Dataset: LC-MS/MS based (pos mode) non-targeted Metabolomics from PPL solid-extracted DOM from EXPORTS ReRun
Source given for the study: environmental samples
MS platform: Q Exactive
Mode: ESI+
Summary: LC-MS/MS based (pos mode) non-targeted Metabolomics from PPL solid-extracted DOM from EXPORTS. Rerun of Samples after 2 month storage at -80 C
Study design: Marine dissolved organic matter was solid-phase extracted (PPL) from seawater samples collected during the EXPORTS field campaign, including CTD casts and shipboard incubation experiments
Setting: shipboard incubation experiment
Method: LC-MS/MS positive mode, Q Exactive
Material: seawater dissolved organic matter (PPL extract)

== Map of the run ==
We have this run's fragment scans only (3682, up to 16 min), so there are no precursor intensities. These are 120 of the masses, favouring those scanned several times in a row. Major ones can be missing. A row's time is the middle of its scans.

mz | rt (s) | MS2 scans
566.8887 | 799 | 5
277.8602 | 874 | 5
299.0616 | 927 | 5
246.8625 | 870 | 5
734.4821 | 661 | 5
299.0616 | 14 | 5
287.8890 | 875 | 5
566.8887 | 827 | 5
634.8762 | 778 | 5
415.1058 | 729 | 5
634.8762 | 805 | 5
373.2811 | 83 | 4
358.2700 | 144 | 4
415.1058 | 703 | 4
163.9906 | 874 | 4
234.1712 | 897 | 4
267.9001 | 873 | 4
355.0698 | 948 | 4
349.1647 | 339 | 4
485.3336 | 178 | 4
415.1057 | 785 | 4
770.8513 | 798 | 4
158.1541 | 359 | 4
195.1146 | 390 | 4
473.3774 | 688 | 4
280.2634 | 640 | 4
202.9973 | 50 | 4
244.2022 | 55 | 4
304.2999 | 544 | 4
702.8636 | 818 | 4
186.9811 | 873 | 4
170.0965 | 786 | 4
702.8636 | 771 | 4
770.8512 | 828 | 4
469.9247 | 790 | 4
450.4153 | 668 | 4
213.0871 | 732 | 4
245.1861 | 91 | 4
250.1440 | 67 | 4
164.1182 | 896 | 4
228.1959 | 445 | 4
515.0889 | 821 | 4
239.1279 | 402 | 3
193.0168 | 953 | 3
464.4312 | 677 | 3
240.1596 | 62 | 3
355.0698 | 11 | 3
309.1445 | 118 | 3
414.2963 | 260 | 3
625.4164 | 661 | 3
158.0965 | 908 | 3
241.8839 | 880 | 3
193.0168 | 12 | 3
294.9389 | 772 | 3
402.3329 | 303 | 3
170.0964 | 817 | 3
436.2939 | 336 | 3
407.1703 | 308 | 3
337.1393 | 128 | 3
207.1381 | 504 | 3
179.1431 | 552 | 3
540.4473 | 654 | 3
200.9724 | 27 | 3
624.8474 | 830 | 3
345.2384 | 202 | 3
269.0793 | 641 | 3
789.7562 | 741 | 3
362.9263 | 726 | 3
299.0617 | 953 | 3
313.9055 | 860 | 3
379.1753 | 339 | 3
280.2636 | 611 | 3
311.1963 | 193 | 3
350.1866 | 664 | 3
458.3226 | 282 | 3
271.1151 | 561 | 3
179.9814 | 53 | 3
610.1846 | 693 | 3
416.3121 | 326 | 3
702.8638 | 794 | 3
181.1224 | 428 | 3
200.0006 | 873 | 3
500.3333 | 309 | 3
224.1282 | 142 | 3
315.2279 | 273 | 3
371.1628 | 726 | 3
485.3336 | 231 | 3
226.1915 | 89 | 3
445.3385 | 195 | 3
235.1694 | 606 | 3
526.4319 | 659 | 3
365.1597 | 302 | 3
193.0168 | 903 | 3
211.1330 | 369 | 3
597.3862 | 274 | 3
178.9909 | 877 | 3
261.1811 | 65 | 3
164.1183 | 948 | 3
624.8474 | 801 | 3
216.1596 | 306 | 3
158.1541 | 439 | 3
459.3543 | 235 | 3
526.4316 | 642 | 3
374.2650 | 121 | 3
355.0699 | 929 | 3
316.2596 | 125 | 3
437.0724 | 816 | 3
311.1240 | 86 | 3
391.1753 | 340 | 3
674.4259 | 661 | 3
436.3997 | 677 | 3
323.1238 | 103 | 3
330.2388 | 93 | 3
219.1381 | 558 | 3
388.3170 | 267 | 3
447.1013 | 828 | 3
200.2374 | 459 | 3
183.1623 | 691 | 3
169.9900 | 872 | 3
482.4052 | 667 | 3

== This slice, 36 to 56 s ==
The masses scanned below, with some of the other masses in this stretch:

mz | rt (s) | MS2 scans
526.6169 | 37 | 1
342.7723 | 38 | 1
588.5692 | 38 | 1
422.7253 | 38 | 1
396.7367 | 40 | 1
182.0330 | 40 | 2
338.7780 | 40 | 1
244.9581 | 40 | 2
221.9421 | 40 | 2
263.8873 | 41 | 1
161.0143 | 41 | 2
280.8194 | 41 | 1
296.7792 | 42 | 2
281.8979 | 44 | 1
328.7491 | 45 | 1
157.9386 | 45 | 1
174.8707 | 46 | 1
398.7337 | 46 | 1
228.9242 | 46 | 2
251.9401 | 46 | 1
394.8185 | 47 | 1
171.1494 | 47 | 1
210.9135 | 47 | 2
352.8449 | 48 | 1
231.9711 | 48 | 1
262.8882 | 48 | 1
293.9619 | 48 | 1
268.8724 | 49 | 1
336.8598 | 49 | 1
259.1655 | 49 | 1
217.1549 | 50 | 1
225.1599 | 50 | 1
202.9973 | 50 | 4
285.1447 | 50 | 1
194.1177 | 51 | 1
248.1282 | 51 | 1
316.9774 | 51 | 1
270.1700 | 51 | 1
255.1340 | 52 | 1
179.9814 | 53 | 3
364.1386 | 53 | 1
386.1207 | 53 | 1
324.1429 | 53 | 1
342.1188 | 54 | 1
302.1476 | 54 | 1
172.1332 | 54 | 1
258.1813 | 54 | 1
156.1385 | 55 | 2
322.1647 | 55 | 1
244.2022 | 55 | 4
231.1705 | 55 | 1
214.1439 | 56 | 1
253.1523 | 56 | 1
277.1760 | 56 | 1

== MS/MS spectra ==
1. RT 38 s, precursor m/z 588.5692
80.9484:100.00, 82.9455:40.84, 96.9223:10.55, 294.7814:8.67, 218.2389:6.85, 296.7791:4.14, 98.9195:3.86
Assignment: Likely inorganic or metal-containing ion.

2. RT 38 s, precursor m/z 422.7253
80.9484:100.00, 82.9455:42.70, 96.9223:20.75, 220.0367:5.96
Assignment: Likely inorganic or metal-containing ion.

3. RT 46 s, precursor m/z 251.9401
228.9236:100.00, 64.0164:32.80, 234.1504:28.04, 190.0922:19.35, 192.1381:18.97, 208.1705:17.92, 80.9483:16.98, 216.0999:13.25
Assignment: Likely inorganic or metal-containing ion. A better scan would help confirm this.

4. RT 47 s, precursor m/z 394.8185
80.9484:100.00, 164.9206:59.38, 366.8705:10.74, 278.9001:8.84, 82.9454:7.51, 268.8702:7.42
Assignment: Likely inorganic or metal-containing ion.

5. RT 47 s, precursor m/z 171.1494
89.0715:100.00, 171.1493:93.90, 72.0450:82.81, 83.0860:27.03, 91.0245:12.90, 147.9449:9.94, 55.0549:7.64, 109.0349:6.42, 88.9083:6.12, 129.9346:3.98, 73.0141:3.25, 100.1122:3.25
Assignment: C9H19N2O+; most likely C9H18N2O as [M+H]+. No structure assigned.
Assigned peaks:
- m/z 55.0549 C4H7+
- m/z 72.0450 C3H6NO+ loss of C6H13N
- m/z 83.0860 C6H11+ loss of C3H8N2O
- m/z 89.0715 C3H9N2O+ loss of C6H10
- m/z 171.1493 precursor
Candidates for C9H18N2O [M+H]+, with the chance of each:
- 3-Cyclohexyl-1,1-dimethylurea, CN(C)C(=O)NC1CCCCC1: 0.14
- none of these: 0.86

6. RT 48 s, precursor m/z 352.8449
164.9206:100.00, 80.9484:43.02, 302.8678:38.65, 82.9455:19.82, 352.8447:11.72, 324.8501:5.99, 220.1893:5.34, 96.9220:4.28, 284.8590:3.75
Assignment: Likely inorganic or metal-containing ion.

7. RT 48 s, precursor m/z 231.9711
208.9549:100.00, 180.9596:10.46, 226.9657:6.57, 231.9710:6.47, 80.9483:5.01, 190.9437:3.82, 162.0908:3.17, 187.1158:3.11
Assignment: Likely inorganic or metal-containing ion. A better scan would help confirm this.

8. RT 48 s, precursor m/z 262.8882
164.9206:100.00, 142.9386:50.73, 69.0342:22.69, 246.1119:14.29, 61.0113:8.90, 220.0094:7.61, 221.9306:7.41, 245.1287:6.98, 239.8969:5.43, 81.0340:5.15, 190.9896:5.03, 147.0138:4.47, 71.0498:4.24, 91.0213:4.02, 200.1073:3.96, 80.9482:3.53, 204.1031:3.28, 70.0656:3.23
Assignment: Likely inorganic or metal-containing ion.

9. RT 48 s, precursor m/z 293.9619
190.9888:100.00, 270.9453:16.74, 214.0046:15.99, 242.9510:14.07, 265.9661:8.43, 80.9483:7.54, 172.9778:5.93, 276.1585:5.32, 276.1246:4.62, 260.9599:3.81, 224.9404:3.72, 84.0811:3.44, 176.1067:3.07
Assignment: Likely inorganic or metal-containing ion.

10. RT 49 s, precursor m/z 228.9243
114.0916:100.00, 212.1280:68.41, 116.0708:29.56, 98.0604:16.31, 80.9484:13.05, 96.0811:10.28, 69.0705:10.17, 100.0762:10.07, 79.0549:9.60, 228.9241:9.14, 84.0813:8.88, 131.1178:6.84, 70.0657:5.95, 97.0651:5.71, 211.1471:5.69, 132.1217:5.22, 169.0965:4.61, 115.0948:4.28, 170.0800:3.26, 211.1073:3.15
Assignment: Likely inorganic or metal-containing ion. A better scan would help confirm this.

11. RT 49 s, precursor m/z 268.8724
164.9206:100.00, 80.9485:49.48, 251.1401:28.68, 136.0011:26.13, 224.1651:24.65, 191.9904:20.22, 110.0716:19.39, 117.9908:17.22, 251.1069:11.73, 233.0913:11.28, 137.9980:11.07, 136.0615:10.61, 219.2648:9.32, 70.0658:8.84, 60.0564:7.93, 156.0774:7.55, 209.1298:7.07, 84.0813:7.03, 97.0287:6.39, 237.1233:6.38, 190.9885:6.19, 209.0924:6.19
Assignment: Likely inorganic or metal-containing ion. A better scan would help confirm this.

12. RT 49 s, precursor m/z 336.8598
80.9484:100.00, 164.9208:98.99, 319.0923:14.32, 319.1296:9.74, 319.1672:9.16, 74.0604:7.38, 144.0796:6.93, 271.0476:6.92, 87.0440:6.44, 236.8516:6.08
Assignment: Likely inorganic or metal-containing ion.

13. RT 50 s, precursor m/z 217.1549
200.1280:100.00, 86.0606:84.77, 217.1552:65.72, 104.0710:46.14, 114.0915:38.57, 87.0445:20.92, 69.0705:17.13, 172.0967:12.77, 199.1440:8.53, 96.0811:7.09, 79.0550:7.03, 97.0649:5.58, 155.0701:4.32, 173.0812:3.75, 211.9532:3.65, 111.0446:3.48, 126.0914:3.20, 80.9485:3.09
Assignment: C10H21N2O3+; most likely C10H20N2O3 as [M+H]+. No structure assigned. Likely class: Carboxylic acids and derivatives.
Assigned peaks:
- m/z 69.0705 C5H9+
- m/z 79.0550 C6H7+
- m/z 86.0606 C4H8NO+
- m/z 87.0445 C4H7O2+
- m/z 96.0811 C6H10N+
- m/z 97.0649 C6H9O+
- m/z 104.0710 C4H10NO2+
- m/z 114.0915 C6H12NO+
- m/z 172.0967 C8H14NO3+ loss of C2H7N
- m/z 199.1440 C10H19N2O2+ loss of H2O
- m/z 200.1280 C10H18NO3+ loss of NH3
- m/z 217.1552 precursor
Candidates for C10H20N2O3 [M+H]+, with the chance of each:
- 4-(6-aminohexanoylamino)butanoic acid, NCCCCCC(=O)NCCCC(=O)O (in silico): 0.17
- none of these: 0.83

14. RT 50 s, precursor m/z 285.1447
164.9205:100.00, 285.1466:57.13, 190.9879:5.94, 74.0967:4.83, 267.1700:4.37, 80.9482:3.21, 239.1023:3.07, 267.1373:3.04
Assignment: Best ion formula, uncertain: C13H21N2O5+. Another ion of the same compound would help confirm this. Some main peaks are unassigned, so the spectrum may be mixed.

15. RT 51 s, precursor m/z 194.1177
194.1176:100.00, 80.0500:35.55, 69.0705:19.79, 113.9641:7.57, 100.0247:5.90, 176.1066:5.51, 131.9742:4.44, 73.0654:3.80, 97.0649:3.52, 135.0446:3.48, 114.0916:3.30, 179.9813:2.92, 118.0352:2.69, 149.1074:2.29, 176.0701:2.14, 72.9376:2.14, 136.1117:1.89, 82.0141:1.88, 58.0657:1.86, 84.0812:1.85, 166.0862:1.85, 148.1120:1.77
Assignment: C11H16NO2+; most likely C11H15NO2 as [M+H]+. No structure assigned.
Assigned peaks:
- m/z 58.0657 C3H8N+
- m/z 69.0705 C5H9+
- m/z 73.0654 C4H9O+
- m/z 80.0500 C5H6N+
- m/z 84.0812 C5H10N+
- m/z 97.0649 C6H9O+ loss of C5H7NO
- m/z 114.0916 C6H12NO+ loss of C5H4O
- m/z 135.0446 C8H7O2+ loss of C3H9N
- m/z 136.1117 C9H14N+ loss of C2H2O2
- m/z 148.1120 C10H14N+ loss of CH2O2
- m/z 166.0862 C9H12NO2+ loss of C2H4
- m/z 176.1066 C11H14NO+ loss of H2O
- m/z 194.1176 precursor

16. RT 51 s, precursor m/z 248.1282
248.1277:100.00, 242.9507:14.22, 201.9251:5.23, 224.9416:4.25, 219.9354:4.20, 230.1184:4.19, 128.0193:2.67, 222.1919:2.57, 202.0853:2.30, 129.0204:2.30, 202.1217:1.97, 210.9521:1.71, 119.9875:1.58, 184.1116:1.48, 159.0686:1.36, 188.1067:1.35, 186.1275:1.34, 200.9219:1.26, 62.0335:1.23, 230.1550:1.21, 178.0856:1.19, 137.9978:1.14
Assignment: Best ion formula, uncertain: C14H18NO3+. Another ion of the same compound would help confirm this.

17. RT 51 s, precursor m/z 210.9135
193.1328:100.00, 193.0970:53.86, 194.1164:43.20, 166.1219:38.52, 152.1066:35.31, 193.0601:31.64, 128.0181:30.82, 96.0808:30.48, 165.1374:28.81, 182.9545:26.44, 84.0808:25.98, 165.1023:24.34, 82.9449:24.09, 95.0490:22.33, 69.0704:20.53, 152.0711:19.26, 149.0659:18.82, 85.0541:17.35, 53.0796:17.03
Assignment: Not annotated.

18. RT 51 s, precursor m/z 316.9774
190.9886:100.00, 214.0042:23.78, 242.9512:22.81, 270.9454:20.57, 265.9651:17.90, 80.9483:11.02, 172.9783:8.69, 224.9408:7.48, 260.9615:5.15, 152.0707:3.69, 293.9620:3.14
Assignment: Likely inorganic or metal-containing ion.

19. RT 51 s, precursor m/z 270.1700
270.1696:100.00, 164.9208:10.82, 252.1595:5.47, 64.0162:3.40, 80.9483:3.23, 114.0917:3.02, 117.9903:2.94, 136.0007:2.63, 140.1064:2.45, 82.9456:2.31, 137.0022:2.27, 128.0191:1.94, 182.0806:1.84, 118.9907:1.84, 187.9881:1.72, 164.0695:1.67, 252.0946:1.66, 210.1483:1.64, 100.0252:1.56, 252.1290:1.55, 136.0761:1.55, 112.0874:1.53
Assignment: Best ion formula, uncertain: C14H24NO4+. A better scan would help confirm this.

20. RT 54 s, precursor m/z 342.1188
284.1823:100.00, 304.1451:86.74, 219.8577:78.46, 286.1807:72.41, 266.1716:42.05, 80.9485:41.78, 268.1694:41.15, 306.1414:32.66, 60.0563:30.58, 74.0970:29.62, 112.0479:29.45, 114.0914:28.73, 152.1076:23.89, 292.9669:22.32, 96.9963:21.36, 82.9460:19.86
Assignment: Small ions: 152.1076 C9H14NO+, 114.0914 C6H12NO+, 74.0970 C4H12N+.

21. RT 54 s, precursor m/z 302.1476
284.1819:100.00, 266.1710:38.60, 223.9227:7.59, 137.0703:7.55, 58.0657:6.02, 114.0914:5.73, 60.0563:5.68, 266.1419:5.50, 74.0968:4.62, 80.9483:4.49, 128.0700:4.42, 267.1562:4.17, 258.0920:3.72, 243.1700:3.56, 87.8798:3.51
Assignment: Mass differences fit HCl to 266.1710. Small ions: 114.0914 C6H12NO+, 58.0657 C3H8N+.

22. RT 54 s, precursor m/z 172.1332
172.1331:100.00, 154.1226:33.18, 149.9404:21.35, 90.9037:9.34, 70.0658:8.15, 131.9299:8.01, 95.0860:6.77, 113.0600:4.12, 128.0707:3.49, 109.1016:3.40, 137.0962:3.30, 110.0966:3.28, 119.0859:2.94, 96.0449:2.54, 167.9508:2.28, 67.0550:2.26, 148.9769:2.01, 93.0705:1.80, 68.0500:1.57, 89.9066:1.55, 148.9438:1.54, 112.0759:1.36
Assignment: C9H18NO2+; most likely C9H17NO2 as [M+H]+. No structure assigned.
Assigned peaks:
- m/z 67.0550 C5H7+
- m/z 68.0500 C4H6N+
- m/z 70.0658 C4H8N+
- m/z 93.0705 C7H9+
- m/z 95.0860 C7H11+ loss of C2H7NO2
- m/z 109.1016 C8H13+ loss of CH5NO2
- m/z 110.0966 C7H12N+ loss of C2H6O2
- m/z 112.0759 C6H10NO+ loss of C3H8O
- m/z 113.0600 C6H9O2+ loss of C3H9N
- m/z 119.0859 C9H11+ loss of 2 H2O + NH3
- m/z 128.0707 C6H10NO2+ loss of C3H8
- m/z 137.0962 C9H13O+ loss of H2O + NH3
- m/z 154.1226 C9H16NO+ loss of H2O
- m/z 172.1331 precursor

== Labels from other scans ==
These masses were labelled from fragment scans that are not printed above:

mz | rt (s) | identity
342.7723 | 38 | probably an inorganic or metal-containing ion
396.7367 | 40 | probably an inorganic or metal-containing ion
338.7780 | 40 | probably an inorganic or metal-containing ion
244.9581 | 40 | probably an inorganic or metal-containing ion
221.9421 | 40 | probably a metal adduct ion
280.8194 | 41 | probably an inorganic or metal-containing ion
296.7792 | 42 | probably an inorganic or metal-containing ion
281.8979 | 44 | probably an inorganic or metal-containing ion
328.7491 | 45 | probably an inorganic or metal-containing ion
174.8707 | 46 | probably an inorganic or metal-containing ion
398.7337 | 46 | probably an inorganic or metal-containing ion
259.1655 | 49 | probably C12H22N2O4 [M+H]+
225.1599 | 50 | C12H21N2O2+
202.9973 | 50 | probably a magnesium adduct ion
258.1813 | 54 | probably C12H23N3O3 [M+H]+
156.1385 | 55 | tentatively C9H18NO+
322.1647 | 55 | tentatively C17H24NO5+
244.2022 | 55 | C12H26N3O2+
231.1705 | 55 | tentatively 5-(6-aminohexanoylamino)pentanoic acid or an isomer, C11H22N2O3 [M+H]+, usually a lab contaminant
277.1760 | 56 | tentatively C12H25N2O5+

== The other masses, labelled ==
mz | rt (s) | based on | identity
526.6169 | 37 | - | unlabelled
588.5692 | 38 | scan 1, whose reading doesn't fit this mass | unlabelled
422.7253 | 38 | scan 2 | probably an inorganic or metal-containing ion
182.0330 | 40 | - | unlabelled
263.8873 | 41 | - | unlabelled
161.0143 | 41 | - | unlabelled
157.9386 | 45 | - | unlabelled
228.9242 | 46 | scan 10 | probably an inorganic or metal-containing ion
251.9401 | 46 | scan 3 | probably an inorganic or metal-containing ion
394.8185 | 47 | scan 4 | probably an inorganic or metal-containing ion
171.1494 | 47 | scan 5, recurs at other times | probably C9H18N2O [M+H]+ (perhaps background, or a peak's tail)
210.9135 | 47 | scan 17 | unlabelled
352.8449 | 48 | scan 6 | probably an inorganic or metal-containing ion
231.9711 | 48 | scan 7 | probably an inorganic or metal-containing ion
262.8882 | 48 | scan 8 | probably an inorganic or metal-containing ion
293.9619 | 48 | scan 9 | probably an inorganic or metal-containing ion
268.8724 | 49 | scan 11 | probably an inorganic or metal-containing ion
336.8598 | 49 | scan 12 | probably an inorganic or metal-containing ion
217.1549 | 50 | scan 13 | probably C10H20N2O3 [M+H]+
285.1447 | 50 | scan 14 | tentatively C13H21N2O5+ (the spectrum may be mixed)
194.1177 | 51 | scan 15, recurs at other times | probably C11H15NO2 [M+H]+ (perhaps background, or a peak's tail)
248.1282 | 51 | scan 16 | tentatively C14H18NO3+
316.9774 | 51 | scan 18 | probably an inorganic or metal-containing ion
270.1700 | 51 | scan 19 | tentatively C14H24NO4+
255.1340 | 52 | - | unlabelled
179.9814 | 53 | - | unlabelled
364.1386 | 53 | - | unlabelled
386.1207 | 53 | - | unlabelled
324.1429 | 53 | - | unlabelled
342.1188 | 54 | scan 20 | unlabelled
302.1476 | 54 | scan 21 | unlabelled
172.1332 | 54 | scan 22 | probably C9H17NO2 [M+H]+
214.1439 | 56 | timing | probably [M+H-NH3]+ of the molecule that gives 231.1705 (tentatively 5-(6-aminohexanoylamino)pentanoic acid or an isomer), usually a lab contaminant
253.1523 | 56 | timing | probably [M+Na]+ of the molecule that gives 231.1705 (tentatively 5-(6-aminohexanoylamino)pentanoic acid or an isomer), usually a lab contaminant

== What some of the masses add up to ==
- At 55 s, 3 masses probably come from one molecule, tentatively 5-(6-aminohexanoylamino)pentanoic acid or an isomer (C11H22N2O3), usually a lab contaminant: 231.1705 [M+H]+, 253.1523 [M+Na]+ and 214.1439 [M+H-NH3]+.